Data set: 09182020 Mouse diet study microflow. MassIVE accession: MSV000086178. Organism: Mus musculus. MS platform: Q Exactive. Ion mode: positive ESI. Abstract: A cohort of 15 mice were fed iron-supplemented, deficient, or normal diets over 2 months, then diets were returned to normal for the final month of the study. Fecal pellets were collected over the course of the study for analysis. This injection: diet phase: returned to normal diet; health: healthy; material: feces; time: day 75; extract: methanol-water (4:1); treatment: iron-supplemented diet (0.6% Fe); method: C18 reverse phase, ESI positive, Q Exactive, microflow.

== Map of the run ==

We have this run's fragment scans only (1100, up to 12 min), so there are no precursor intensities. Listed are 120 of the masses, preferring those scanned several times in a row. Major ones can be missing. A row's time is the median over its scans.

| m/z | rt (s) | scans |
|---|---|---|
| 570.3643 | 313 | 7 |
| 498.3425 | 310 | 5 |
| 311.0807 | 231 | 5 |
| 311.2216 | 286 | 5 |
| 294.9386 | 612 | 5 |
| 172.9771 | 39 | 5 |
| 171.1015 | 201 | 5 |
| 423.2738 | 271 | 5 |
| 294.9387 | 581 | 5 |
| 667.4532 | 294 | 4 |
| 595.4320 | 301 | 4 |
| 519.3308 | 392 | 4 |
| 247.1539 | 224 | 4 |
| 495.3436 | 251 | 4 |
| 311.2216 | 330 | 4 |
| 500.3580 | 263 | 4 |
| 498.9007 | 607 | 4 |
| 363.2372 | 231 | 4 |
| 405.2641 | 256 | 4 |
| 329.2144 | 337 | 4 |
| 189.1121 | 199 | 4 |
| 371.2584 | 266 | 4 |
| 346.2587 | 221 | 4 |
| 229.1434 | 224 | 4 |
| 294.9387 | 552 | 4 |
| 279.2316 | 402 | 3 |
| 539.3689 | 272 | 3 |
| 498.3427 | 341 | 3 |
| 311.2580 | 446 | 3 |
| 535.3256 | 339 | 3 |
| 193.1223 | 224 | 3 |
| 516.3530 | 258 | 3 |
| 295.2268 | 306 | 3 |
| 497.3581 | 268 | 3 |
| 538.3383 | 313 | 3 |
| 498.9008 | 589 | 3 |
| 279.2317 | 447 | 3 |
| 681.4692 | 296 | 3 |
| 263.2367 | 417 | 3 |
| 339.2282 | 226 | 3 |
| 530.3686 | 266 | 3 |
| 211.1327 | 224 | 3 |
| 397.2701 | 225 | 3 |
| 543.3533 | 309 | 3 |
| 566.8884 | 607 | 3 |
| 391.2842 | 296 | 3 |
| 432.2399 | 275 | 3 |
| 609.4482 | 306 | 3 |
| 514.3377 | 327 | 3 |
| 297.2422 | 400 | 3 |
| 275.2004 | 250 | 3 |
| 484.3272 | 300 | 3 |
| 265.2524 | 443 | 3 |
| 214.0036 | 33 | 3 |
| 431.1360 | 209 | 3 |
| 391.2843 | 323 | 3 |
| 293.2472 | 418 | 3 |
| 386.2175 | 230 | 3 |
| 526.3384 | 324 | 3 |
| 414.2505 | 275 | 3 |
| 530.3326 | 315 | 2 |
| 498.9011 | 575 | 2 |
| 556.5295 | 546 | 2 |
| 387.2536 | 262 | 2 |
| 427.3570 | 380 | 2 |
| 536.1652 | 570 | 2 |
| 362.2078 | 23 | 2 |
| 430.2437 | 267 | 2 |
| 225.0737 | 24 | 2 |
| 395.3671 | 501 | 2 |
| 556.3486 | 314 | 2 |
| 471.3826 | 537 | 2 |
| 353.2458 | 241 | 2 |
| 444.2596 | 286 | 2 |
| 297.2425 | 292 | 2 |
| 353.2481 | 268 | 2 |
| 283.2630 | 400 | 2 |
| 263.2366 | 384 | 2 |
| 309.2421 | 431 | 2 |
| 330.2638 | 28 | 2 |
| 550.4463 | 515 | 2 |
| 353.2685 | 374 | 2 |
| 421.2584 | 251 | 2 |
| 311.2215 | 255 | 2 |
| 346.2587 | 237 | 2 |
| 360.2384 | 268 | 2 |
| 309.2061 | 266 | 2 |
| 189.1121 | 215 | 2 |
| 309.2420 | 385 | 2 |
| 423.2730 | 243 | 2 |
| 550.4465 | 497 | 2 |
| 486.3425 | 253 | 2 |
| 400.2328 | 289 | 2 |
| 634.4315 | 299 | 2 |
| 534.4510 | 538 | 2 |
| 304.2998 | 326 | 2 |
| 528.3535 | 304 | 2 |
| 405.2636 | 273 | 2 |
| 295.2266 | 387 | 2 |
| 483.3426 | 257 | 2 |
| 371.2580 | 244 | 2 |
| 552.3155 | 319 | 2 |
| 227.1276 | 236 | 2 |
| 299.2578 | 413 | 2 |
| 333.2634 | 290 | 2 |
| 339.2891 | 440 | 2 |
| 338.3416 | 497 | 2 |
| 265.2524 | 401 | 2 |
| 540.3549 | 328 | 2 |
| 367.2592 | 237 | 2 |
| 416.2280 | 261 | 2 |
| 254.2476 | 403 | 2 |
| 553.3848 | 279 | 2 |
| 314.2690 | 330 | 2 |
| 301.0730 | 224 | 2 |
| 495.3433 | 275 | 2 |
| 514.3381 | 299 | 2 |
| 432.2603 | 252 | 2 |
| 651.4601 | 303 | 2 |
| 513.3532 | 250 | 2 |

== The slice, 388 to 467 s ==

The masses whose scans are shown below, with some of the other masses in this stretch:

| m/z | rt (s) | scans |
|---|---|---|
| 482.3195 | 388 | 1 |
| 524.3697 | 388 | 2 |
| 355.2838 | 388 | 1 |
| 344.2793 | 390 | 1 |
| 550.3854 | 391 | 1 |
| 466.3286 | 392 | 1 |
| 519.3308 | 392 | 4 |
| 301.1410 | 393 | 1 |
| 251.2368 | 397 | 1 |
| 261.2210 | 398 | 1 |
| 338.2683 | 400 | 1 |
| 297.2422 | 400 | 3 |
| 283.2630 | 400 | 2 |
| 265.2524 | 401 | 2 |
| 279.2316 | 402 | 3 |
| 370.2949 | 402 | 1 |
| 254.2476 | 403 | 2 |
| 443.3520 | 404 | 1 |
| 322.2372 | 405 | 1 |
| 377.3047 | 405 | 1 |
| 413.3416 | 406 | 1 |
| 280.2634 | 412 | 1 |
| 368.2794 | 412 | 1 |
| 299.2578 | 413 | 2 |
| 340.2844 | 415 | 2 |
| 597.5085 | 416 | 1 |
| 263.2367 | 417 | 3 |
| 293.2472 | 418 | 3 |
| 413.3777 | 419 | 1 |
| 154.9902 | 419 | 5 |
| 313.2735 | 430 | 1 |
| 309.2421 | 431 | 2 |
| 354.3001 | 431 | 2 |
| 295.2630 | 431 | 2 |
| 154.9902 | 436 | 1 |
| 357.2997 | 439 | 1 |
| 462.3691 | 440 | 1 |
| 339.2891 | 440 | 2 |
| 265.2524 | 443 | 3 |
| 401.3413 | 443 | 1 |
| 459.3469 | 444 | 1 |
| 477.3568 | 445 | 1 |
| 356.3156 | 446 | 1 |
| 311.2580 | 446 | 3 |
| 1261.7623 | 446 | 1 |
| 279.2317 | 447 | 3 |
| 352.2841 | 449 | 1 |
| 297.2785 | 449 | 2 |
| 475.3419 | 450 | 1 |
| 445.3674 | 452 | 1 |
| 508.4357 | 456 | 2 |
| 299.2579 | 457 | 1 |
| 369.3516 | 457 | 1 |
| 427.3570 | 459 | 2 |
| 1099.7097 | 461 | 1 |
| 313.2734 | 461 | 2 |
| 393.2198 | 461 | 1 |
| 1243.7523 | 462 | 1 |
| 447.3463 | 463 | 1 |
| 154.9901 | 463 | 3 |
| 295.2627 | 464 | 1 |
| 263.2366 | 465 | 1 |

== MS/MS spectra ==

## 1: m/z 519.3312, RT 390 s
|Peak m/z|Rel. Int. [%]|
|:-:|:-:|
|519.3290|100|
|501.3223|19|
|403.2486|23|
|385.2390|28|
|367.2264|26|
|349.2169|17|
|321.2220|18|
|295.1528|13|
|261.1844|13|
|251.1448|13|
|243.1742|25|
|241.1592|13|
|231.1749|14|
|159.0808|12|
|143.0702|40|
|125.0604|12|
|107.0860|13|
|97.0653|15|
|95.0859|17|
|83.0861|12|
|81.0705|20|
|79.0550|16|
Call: Neutral losses: H2O to 501.3223. Low-mass fragments fit 143.0702 C7H11O3+, 125.0604 C7H9O2+, 107.0860 C8H11+, 97.0653 C6H9O+, 95.0859 C7H11+, 83.0861 C6H11+, 81.0705 C6H9+. No formula scored well. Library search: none.

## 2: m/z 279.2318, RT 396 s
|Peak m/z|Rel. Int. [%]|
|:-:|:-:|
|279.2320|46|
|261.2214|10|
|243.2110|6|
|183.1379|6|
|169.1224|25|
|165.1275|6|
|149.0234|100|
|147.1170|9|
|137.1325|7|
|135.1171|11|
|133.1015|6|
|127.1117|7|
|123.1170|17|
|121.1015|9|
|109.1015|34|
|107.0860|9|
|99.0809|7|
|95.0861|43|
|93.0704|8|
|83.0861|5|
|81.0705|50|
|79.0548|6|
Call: The ion is C18H31O2+. Confidence 1.00.
Annotated peaks:
  m/z 279.2320 C18H31O2+ precursor
  m/z 261.2214 C18H29O+ (loss of H2O)
  m/z 243.2110 C18H27+ (loss of 2 H2O)
  m/z 183.1379 C11H19O2+ (loss of C7H12)
  m/z 169.1224 C10H17O2+
  m/z 165.1275 C11H17O+
  m/z 147.1170 C11H15+
  m/z 137.1325 C10H17+
  m/z 127.1117 C8H15O+
  m/z 123.1170 C9H15+
  m/z 109.1015 C8H13+
  m/z 107.0860 C8H11+
  m/z 99.0809 C6H11O+
  m/z 95.0861 C7H11+
  m/z 93.0704 C7H9+
  m/z 83.0861 C6H11+
  m/z 81.0705 C6H9+
  m/z 79.0548 C6H7+

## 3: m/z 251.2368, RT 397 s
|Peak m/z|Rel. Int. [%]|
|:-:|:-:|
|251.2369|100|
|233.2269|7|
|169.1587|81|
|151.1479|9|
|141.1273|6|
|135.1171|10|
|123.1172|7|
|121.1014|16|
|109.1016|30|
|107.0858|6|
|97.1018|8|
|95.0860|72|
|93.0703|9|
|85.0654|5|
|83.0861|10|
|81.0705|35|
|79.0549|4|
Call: The ion is C17H31O+. Confidence 1.00.
Annotated peaks:
  m/z 251.2369 C17H31O+ precursor
  m/z 233.2269 C17H29+ (loss of H2O)
  m/z 169.1587 C11H21O+ (loss of C6H10)
  m/z 151.1479 C11H19+
  m/z 141.1273 C9H17O+
  m/z 123.1172 C9H15+
  m/z 109.1016 C8H13+
  m/z 107.0858 C8H11+
  m/z 97.1018 C7H13+
  m/z 95.0860 C7H11+
  m/z 93.0703 C7H9+
  m/z 85.0654 C5H9O+
  m/z 83.0861 C6H11+
  m/z 81.0705 C6H9+
  m/z 79.0549 C6H7+

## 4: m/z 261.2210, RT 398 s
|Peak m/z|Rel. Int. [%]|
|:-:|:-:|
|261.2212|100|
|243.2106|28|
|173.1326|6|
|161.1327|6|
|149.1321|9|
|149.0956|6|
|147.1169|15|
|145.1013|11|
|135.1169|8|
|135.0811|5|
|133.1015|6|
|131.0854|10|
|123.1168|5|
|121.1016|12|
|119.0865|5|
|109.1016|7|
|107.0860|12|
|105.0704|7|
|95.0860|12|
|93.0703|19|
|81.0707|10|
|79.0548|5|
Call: The ion is C18H29O+. Confidence 1.00. Likely class: Fatty Acyls.
Annotated peaks:
  m/z 261.2212 C18H29O+ precursor
  m/z 243.2106 C18H27+ (loss of H2O)
  m/z 173.1326 C13H17+ (loss of C5H12O)
  m/z 161.1327 C12H17+
  m/z 149.1321 C11H17+
  m/z 149.0956 C10H13O+
  m/z 147.1169 C11H15+
  m/z 145.1013 C11H13+
  m/z 135.0811 C9H11O+
  m/z 131.0854 C10H11+
  m/z 123.1168 C9H15+
  m/z 119.0865 C9H11+
  m/z 109.1016 C8H13+
  m/z 107.0860 C8H11+
  m/z 105.0704 C8H9+
  m/z 95.0860 C7H11+
  m/z 93.0703 C7H9+
  m/z 81.0707 C6H9+
  m/z 79.0548 C6H7+

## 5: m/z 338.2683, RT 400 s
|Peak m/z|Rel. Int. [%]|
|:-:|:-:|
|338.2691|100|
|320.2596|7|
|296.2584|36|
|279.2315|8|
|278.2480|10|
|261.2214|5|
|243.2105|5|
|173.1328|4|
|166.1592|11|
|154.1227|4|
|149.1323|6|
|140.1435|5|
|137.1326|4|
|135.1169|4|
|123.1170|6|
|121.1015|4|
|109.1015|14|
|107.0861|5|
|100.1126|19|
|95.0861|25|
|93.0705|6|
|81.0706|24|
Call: The ion is C20H36NO3+. Confidence 1.00.
Annotated peaks:
  m/z 338.2691 C20H36NO3+ precursor
  m/z 320.2596 C20H34NO2+ (loss of H2O)
  m/z 296.2584 C18H34NO2+ (loss of C2H2O)
  m/z 278.2480 C18H32NO+ (loss of C2H4O2)
  m/z 261.2214 C18H29O+ (loss of C2H7NO2)
  m/z 243.2105 C18H27+
  m/z 173.1328 C13H17+
  m/z 166.1592 C11H20N+
  m/z 154.1227 C9H16NO+
  m/z 149.1323 C11H17+
  m/z 140.1435 C9H18N+
  m/z 137.1326 C10H17+
  m/z 123.1170 C9H15+
  m/z 109.1015 C8H13+
  m/z 107.0861 C8H11+
  m/z 100.1126 C6H14N+
  m/z 95.0861 C7H11+
  m/z 93.0705 C7H9+
  m/z 81.0706 C6H9+

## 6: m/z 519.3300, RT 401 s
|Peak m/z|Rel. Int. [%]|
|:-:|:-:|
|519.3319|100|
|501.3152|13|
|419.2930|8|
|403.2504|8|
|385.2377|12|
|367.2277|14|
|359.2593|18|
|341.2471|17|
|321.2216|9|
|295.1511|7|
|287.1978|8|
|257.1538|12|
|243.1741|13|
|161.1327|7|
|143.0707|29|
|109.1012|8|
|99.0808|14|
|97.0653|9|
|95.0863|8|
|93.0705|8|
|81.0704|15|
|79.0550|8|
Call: The ion is C30H47O7+. This scan alone may not settle the call. Confidence 0.90.
Annotated peaks:
  m/z 519.3319 C30H47O7+ precursor
  m/z 385.2377 C24H33O4+
  m/z 359.2593 C23H35O3+
  m/z 257.1538 C17H21O2+
  m/z 243.1741 C17H23O+
  m/z 161.1327 C12H17+
  m/z 143.0707 C7H11O3+
  m/z 109.1012 C8H13+
  m/z 99.0808 C6H11O+
  m/z 97.0653 C6H9O+
  m/z 95.0863 C7H11+
  m/z 93.0705 C7H9+
  m/z 81.0704 C6H9+
  m/z 79.0550 C6H7+

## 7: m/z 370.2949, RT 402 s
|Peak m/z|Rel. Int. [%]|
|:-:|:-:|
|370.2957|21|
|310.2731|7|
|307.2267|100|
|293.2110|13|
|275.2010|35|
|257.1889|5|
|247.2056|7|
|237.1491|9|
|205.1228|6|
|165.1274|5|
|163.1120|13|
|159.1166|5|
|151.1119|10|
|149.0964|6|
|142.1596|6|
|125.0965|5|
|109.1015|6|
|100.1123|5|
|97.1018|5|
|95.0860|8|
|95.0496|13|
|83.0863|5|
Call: Ion formula probably C21H40NO4+. Confidence 0.81.
Annotated peaks:
  m/z 370.2957 C21H40NO4+ precursor
  m/z 307.2267 C19H31O3+
  m/z 293.2110 C18H29O3+
  m/z 275.2010 C18H27O2+
  m/z 165.1274 C11H17O+
  m/z 163.1120 C11H15O+
  m/z 159.1166 C12H15+
  m/z 151.1119 C10H15O+
  m/z 149.0964 C10H13O+
  m/z 142.1596 C9H20N+
  m/z 125.0965 C8H13O+
  m/z 109.1015 C8H13+
  m/z 100.1123 C6H14N+
  m/z 97.1018 C7H13+
  m/z 95.0860 C7H11+
  m/z 95.0496 C6H7O+
  m/z 83.0863 C6H11+

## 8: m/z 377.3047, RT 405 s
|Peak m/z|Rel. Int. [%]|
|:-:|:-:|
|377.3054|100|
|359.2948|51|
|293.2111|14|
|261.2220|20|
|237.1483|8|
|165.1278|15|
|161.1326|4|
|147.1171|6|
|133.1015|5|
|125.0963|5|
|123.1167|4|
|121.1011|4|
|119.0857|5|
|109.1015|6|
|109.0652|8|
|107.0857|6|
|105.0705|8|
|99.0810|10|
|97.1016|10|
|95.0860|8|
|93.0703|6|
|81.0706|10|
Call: The ion is C24H41O3+. Confidence 0.99.
Annotated peaks:
  m/z 377.3054 C24H41O3+ precursor
  m/z 359.2948 C24H39O2+ (loss of H2O)
  m/z 293.2111 C18H29O3+ (loss of C6H12)
  m/z 261.2220 C18H29O+
  m/z 237.1483 C14H21O3+
  m/z 165.1278 C11H17O+
  m/z 161.1326 C12H17+
  m/z 147.1171 C11H15+
  m/z 125.0963 C8H13O+
  m/z 123.1167 C9H15+
  m/z 119.0857 C9H11+
  m/z 109.1015 C8H13+
  m/z 109.0652 C7H9O+
  m/z 107.0857 C8H11+
  m/z 105.0705 C8H9+
  m/z 99.0810 C6H11O+
  m/z 97.1016 C7H13+
  m/z 95.0860 C7H11+
  m/z 93.0703 C7H9+
  m/z 81.0706 C6H9+

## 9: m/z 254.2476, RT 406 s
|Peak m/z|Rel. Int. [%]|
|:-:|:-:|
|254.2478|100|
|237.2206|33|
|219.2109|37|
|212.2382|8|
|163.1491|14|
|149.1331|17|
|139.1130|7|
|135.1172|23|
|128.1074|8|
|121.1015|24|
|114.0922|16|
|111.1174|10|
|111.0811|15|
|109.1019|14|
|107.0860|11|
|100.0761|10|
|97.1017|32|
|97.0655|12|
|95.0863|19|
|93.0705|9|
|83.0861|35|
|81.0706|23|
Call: C16H32NO+; most likely C16H31NO as [M+H]+. No structure assigned. Confidence 0.72.
Annotated peaks:
  m/z 254.2478 C16H32NO+ precursor
  m/z 219.2109 C16H27+ (loss of H2O + NH3)
  m/z 212.2382 C14H30N+ (loss of C2H2O)
  m/z 139.1130 C9H15O+
  m/z 128.1074 C7H14NO+
  m/z 114.0922 C6H12NO+
  m/z 111.1174 C8H15+
  m/z 111.0811 C7H11O+
  m/z 109.1019 C8H13+
  m/z 107.0860 C8H11+
  m/z 100.0761 C5H10NO+
  m/z 97.1017 C7H13+
  m/z 97.0655 C6H9O+
  m/z 95.0863 C7H11+
  m/z 93.0705 C7H9+
  m/z 83.0861 C6H11+
  m/z 81.0706 C6H9+

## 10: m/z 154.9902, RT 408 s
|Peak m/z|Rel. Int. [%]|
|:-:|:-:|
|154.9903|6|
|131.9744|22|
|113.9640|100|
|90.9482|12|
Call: Reads as inorganic or metal-containing ion. Confidence 0.65.

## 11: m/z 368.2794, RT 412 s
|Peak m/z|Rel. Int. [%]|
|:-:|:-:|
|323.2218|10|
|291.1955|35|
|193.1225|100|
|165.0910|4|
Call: Ion formula probably C21H38NO4+. Confidence 0.64.
Annotated peaks:
  m/z 323.2218 C19H31O4+ (loss of C2H7N)
  m/z 291.1955 C18H27O3+
  m/z 193.1225 C12H17O2+
  m/z 165.0910 C10H13O2+

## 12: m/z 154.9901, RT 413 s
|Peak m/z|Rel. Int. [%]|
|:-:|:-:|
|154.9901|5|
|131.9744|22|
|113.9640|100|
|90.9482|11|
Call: Likely iron adduct ion: FeC4H7N2O+. Confidence 0.86.

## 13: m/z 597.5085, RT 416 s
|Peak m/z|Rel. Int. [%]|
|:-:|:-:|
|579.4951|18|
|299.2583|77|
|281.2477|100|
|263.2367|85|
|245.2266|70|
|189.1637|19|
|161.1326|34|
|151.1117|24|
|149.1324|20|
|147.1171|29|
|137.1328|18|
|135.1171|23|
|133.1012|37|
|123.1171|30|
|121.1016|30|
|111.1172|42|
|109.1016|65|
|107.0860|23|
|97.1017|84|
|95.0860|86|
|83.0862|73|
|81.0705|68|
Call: The ion is C36H69O6+. Confidence 0.99.
Annotated peaks:
  m/z 299.2583 C18H35O3+
  m/z 281.2477 C18H33O2+
  m/z 263.2367 C18H31O+
  m/z 245.2266 C18H29+
  m/z 189.1637 C14H21+
  m/z 161.1326 C12H17+
  m/z 151.1117 C10H15O+
  m/z 149.1324 C11H17+
  m/z 147.1171 C11H15+
  m/z 137.1328 C10H17+
  m/z 123.1171 C9H15+
  m/z 111.1172 C8H15+
  m/z 109.1016 C8H13+
  m/z 107.0860 C8H11+
  m/z 97.1017 C7H13+
  m/z 95.0860 C7H11+
  m/z 83.0862 C6H11+
  m/z 81.0705 C6H9+

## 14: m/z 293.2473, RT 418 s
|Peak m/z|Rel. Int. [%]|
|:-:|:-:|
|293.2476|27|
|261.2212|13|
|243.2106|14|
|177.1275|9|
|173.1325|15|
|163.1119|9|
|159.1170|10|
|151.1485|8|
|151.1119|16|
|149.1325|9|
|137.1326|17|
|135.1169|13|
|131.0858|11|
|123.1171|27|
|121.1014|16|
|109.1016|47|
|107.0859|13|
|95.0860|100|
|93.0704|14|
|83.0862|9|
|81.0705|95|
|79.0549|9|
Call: Tentatively the lipid FA 18:3 methyl ester (C19H32O2, [M+H]+). Confidence 0.54.
Annotated peaks:
  m/z 293.2476 C19H33O2+ precursor
  m/z 261.2212 C18H29O+ (loss of CH4O)
  m/z 243.2106 C18H27+
  m/z 177.1275 C12H17O+
  m/z 163.1119 C11H15O+
  m/z 159.1170 C12H15+
  m/z 151.1485 C11H19+
  m/z 151.1119 C10H15O+
  m/z 149.1325 C11H17+
  m/z 137.1326 C10H17+
  m/z 131.0858 C10H11+
  m/z 123.1171 C9H15+
  m/z 109.1016 C8H13+
  m/z 107.0859 C8H11+
  m/z 95.0860 C7H11+
  m/z 93.0704 C7H9+
  m/z 83.0862 C6H11+
  m/z 81.0705 C6H9+
  m/z 79.0549 C6H7+

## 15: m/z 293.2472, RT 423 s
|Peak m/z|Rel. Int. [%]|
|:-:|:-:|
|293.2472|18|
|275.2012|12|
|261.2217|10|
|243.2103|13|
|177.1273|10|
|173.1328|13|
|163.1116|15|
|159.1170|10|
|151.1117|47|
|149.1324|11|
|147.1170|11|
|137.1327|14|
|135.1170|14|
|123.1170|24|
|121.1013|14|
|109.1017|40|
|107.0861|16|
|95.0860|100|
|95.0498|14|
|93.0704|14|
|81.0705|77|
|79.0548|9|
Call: Tentatively the lipid FA 18:3 methyl ester (C19H32O2, [M+H]+). Confidence 0.53.
Annotated peaks:
  m/z 293.2472 C19H33O2+ precursor
  m/z 261.2217 C18H29O+ (loss of CH4O)
  m/z 177.1273 C12H17O+
  m/z 163.1116 C11H15O+
  m/z 159.1170 C12H15+
  m/z 151.1117 C10H15O+
  m/z 149.1324 C11H17+
  m/z 147.1170 C11H15+
  m/z 137.1327 C10H17+
  m/z 123.1170 C9H15+
  m/z 109.1017 C8H13+
  m/z 107.0861 C8H11+
  m/z 95.0860 C7H11+
  m/z 95.0498 C6H7O+
  m/z 93.0704 C7H9+
  m/z 81.0705 C6H9+
  m/z 79.0548 C6H7+

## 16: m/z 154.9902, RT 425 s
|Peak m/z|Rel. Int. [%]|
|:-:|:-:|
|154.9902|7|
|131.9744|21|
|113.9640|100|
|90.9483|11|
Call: Likely iron adduct ion: FeC4H7N2O+. Confidence 0.86.

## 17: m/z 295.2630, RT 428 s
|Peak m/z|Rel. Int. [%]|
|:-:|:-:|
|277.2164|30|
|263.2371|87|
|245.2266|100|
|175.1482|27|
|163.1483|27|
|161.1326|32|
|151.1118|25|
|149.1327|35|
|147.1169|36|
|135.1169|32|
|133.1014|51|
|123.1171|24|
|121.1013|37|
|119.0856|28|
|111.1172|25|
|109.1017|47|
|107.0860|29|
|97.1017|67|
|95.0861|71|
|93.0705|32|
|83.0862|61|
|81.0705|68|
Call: Tentatively the lipid FA 18:1;O methyl ester (C19H36O3, [M+H-H2O]+). Confidence 0.64.
Annotated peaks:
  m/z 263.2371 C18H31O+ (loss of CH4O)
  m/z 245.2266 C18H29+
  m/z 163.1483 C12H19+
  m/z 161.1326 C12H17+
  m/z 151.1118 C10H15O+
  m/z 149.1327 C11H17+
  m/z 147.1169 C11H15+
  m/z 123.1171 C9H15+
  m/z 119.0856 C9H11+
  m/z 111.1172 C8H15+
  m/z 109.1017 C8H13+
  m/z 107.0860 C8H11+
  m/z 97.1017 C7H13+
  m/z 95.0861 C7H11+
  m/z 93.0705 C7H9+
  m/z 83.0862 C6H11+
  m/z 81.0705 C6H9+

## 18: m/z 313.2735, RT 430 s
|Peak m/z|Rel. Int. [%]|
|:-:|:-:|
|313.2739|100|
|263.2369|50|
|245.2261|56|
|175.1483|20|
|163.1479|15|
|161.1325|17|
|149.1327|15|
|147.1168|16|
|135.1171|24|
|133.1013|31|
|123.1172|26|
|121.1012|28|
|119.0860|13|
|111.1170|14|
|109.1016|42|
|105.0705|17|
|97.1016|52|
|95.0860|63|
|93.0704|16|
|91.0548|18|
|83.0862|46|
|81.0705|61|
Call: Comes out with scan 17, and together they fit one molecule, C19H36O3, as [M+H-H2O]+ there and [M+H]+ here. Likely the lipid FA 18:1;O methyl ester (C19H36O3, [M+H]+). Confidence 0.75.
Annotated peaks:
  m/z 313.2739 C19H37O3+ precursor
  m/z 263.2369 C18H31O+
  m/z 245.2261 C18H29+
  m/z 163.1479 C12H19+
  m/z 161.1325 C12H17+
  m/z 149.1327 C11H17+
  m/z 147.1168 C11H15+
  m/z 123.1172 C9H15+
  m/z 119.0860 C9H11+
  m/z 111.1170 C8H15+
  m/z 109.1016 C8H13+
  m/z 105.0705 C8H9+
  m/z 97.1016 C7H13+
  m/z 95.0860 C7H11+
  m/z 93.0704 C7H9+
  m/z 91.0548 C7H7+
  m/z 83.0862 C6H11+
  m/z 81.0705 C6H9+

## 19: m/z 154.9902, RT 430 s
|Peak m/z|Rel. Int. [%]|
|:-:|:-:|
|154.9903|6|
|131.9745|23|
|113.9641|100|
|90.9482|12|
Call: Reads as inorganic or metal-containing ion. Confidence 0.80.

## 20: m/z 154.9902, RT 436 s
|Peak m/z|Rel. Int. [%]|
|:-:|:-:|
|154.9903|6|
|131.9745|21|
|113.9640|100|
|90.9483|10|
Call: Reads as inorganic or metal-containing ion. Confidence 0.80.

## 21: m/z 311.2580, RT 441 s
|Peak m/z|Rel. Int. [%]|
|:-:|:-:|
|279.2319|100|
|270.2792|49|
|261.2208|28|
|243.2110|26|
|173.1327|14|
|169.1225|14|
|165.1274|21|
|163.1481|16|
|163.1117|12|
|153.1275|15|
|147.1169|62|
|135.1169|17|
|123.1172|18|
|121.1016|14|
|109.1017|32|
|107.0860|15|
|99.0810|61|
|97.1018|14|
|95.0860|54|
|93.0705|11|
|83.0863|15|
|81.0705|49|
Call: Tentatively the lipid FA 18:2;O methyl ester (C19H34O3, [M+H]+). Confidence 0.53.
Annotated peaks:
  m/z 279.2319 C18H31O2+ (loss of CH4O)
  m/z 243.2110 C18H27+
  m/z 169.1225 C10H17O2+
  m/z 165.1274 C11H17O+
  m/z 163.1481 C12H19+
  m/z 163.1117 C11H15O+
  m/z 153.1275 C10H17O+
  m/z 147.1169 C11H15+
  m/z 123.1172 C9H15+
  m/z 109.1017 C8H13+
  m/z 107.0860 C8H11+
  m/z 99.0810 C6H11O+
  m/z 97.1018 C7H13+
  m/z 95.0860 C7H11+
  m/z 93.0705 C7H9+
  m/z 83.0863 C6H11+
  m/z 81.0705 C6H9+

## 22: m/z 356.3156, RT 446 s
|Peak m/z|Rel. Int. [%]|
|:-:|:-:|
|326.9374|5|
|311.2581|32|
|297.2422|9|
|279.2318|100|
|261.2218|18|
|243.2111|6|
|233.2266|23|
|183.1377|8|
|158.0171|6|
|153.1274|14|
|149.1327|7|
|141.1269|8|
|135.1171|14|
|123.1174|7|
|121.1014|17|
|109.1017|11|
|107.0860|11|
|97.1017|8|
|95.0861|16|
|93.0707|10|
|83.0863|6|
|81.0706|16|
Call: The ion is C21H42NO3+. Confidence 0.99.
Annotated peaks:
  m/z 311.2581 C19H35O3+ (loss of C2H7N)
  m/z 297.2422 C18H33O3+ (loss of C3H9N)
  m/z 279.2318 C18H31O2+
  m/z 261.2218 C18H29O+
  m/z 243.2111 C18H27+
  m/z 183.1377 C11H19O2+
  m/z 153.1274 C10H17O+
  m/z 149.1327 C11H17+
  m/z 141.1269 C9H17O+
  m/z 123.1174 C9H15+
  m/z 109.1017 C8H13+
  m/z 107.0860 C8H11+
  m/z 97.1017 C7H13+
  m/z 95.0861 C7H11+
  m/z 93.0707 C7H9+
  m/z 83.0863 C6H11+
  m/z 81.0706 C6H9+

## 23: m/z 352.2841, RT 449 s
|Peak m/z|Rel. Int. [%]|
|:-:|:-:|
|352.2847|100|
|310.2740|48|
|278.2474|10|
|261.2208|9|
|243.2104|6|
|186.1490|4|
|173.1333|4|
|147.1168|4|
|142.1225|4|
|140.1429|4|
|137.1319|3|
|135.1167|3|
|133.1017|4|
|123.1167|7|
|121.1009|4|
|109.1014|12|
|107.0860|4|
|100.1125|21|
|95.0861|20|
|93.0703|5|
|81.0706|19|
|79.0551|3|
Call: The ion is C21H38NO3+. Confidence 0.99.
Annotated peaks:
  m/z 352.2847 C21H38NO3+ precursor
  m/z 310.2740 C19H36NO2+ (loss of C2H2O)
  m/z 243.2104 C18H27+
  m/z 186.1490 C10H20NO2+
  m/z 173.1333 C13H17+
  m/z 147.1168 C11H15+
  m/z 142.1225 C8H16NO+
  m/z 140.1429 C9H18N+
  m/z 137.1319 C10H17+
  m/z 123.1167 C9H15+
  m/z 109.1014 C8H13+
  m/z 107.0860 C8H11+
  m/z 100.1125 C6H14N+
  m/z 95.0861 C7H11+
  m/z 93.0703 C7H9+
  m/z 81.0706 C6H9+
  m/z 79.0551 C6H7+

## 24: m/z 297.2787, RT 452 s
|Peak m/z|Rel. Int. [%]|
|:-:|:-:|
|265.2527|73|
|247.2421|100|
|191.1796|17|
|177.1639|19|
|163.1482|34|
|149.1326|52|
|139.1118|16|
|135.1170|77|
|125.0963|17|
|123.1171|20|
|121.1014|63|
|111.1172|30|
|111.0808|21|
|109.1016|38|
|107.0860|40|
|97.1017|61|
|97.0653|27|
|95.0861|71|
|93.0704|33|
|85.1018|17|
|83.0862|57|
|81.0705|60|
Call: C19H37O2+; most likely C19H36O2 as [M+H]+. No structure assigned. Confidence 0.84.
Annotated peaks:
  m/z 265.2527 C18H33O+ (loss of CH4O)
  m/z 247.2421 C18H31+
  m/z 163.1482 C12H19+
  m/z 149.1326 C11H17+
  m/z 139.1118 C9H15O+
  m/z 125.0963 C8H13O+
  m/z 123.1171 C9H15+
  m/z 111.1172 C8H15+
  m/z 111.0808 C7H11O+
  m/z 109.1016 C8H13+
  m/z 107.0860 C8H11+
  m/z 97.1017 C7H13+
  m/z 97.0653 C6H9O+
  m/z 95.0861 C7H11+
  m/z 93.0704 C7H9+
  m/z 85.1018 C6H13+
  m/z 83.0862 C6H11+
  m/z 81.0705 C6H9+

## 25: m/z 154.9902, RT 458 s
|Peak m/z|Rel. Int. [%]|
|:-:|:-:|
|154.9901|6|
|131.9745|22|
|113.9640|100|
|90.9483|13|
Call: Likely iron adduct ion: FeC4H7N2O+. Confidence 0.86.

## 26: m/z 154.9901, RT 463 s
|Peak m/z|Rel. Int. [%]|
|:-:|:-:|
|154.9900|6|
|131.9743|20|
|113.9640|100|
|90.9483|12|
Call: Reads as inorganic or metal-containing ion. Confidence 0.80.

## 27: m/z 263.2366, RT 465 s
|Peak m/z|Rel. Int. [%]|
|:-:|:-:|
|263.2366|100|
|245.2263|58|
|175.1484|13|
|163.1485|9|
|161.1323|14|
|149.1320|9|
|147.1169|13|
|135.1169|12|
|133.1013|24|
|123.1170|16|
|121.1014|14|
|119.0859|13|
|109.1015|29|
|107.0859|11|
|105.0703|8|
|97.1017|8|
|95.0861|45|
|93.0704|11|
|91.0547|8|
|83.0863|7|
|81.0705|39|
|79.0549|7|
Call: The ion is C18H31O+. May be an in-source fragment. Confidence 1.00.
Annotated peaks:
  m/z 263.2366 C18H31O+ precursor
  m/z 245.2263 C18H29+ (loss of H2O)
  m/z 175.1484 C13H19+ (loss of C5H12O)
  m/z 163.1485 C12H19+
  m/z 161.1323 C12H17+
  m/z 149.1320 C11H17+
  m/z 147.1169 C11H15+
  m/z 123.1170 C9H15+
  m/z 119.0859 C9H11+
  m/z 109.1015 C8H13+
  m/z 107.0859 C8H11+
  m/z 105.0703 C8H9+
  m/z 97.1017 C7H13+
  m/z 95.0861 C7H11+
  m/z 93.0704 C7H9+
  m/z 91.0547 C7H7+
  m/z 83.0863 C6H11+
  m/z 81.0705 C6H9+
  m/z 79.0549 C6H7+

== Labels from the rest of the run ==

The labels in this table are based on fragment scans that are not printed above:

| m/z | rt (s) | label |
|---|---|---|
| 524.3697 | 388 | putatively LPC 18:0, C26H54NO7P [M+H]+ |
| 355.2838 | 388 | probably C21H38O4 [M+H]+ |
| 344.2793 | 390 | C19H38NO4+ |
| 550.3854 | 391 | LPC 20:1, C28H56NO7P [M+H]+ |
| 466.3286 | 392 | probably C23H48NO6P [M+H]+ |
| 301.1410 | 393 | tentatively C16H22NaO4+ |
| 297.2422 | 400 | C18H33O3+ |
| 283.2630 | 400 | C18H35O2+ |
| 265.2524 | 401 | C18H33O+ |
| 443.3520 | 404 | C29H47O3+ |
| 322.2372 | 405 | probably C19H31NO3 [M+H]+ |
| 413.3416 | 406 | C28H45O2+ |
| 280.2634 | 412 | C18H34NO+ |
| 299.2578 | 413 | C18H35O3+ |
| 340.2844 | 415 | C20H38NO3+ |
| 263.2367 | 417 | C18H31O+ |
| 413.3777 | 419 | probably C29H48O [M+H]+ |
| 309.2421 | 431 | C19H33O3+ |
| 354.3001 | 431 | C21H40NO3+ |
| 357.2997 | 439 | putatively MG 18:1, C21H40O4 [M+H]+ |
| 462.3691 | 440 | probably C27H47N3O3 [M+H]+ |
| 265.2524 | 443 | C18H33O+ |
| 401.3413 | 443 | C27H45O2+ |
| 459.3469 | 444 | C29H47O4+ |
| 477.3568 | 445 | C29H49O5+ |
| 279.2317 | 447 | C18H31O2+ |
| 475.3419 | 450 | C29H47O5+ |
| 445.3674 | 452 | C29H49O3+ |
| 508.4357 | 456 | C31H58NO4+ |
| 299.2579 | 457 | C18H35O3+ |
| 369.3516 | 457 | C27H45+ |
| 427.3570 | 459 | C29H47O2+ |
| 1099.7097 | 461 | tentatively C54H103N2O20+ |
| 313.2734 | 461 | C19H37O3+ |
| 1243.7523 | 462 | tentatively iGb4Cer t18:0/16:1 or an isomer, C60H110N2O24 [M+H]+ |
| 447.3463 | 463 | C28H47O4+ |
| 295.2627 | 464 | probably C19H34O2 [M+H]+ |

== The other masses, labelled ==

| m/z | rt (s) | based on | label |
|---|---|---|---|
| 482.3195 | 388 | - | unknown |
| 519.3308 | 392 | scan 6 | probably C30H47O7+ |
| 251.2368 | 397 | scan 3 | C17H31O+ |
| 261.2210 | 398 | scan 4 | C18H29O+ |
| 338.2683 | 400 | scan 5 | C20H36NO3+ |
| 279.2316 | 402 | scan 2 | C18H31O2+ |
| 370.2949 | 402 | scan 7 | tentatively C21H40NO4+ |
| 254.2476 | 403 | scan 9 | probably C16H31NO [M+H]+ |
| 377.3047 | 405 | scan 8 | C24H41O3+ |
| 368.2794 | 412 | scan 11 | tentatively C21H38NO4+ |
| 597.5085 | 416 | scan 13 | C36H69O6+ |
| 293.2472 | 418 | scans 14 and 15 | tentatively FA 18:3 methyl ester, C19H32O2 [M+H]+ |
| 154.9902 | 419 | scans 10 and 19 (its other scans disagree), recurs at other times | probably an inorganic or metal-containing ion (perhaps background, or a peak's tail) |
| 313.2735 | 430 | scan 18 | likely FA 18:1;O methyl ester, C19H36O3 [M+H]+ |
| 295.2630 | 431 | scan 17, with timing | probably [M+H-H2O]+ of the molecule that gives 313.2735 (likely FA 18:1;O methyl ester) |
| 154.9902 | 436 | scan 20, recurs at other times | probably an inorganic or metal-containing ion (perhaps background, or a peak's tail) |
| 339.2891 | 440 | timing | probably [M+H-H2O]+ of the molecule that gives 357.2997 (putatively MG 18:1) |
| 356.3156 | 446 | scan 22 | C21H42NO3+ |
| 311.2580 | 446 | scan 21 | tentatively FA 18:2;O methyl ester, C19H34O3 [M+H]+ |
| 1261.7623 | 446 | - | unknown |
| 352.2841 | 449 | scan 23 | C21H38NO3+ |
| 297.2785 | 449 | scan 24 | probably C19H36O2 [M+H]+ |
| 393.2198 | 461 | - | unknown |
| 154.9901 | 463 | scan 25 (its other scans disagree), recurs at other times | probably an iron adduct ion (perhaps background, or a peak's tail) |
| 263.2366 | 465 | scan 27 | C18H31O+ |

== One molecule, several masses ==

- At 430 s, 2 masses probably come from one molecule, likely FA 18:1;O methyl ester (C19H36O3): 313.2735 [M+H]+ and 295.2630 [M+H-H2O]+.
- At 439 s, 2 masses probably come from one molecule, putatively MG 18:1 (C21H40O4): 357.2997 [M+H]+ and 339.2891 [M+H-H2O]+.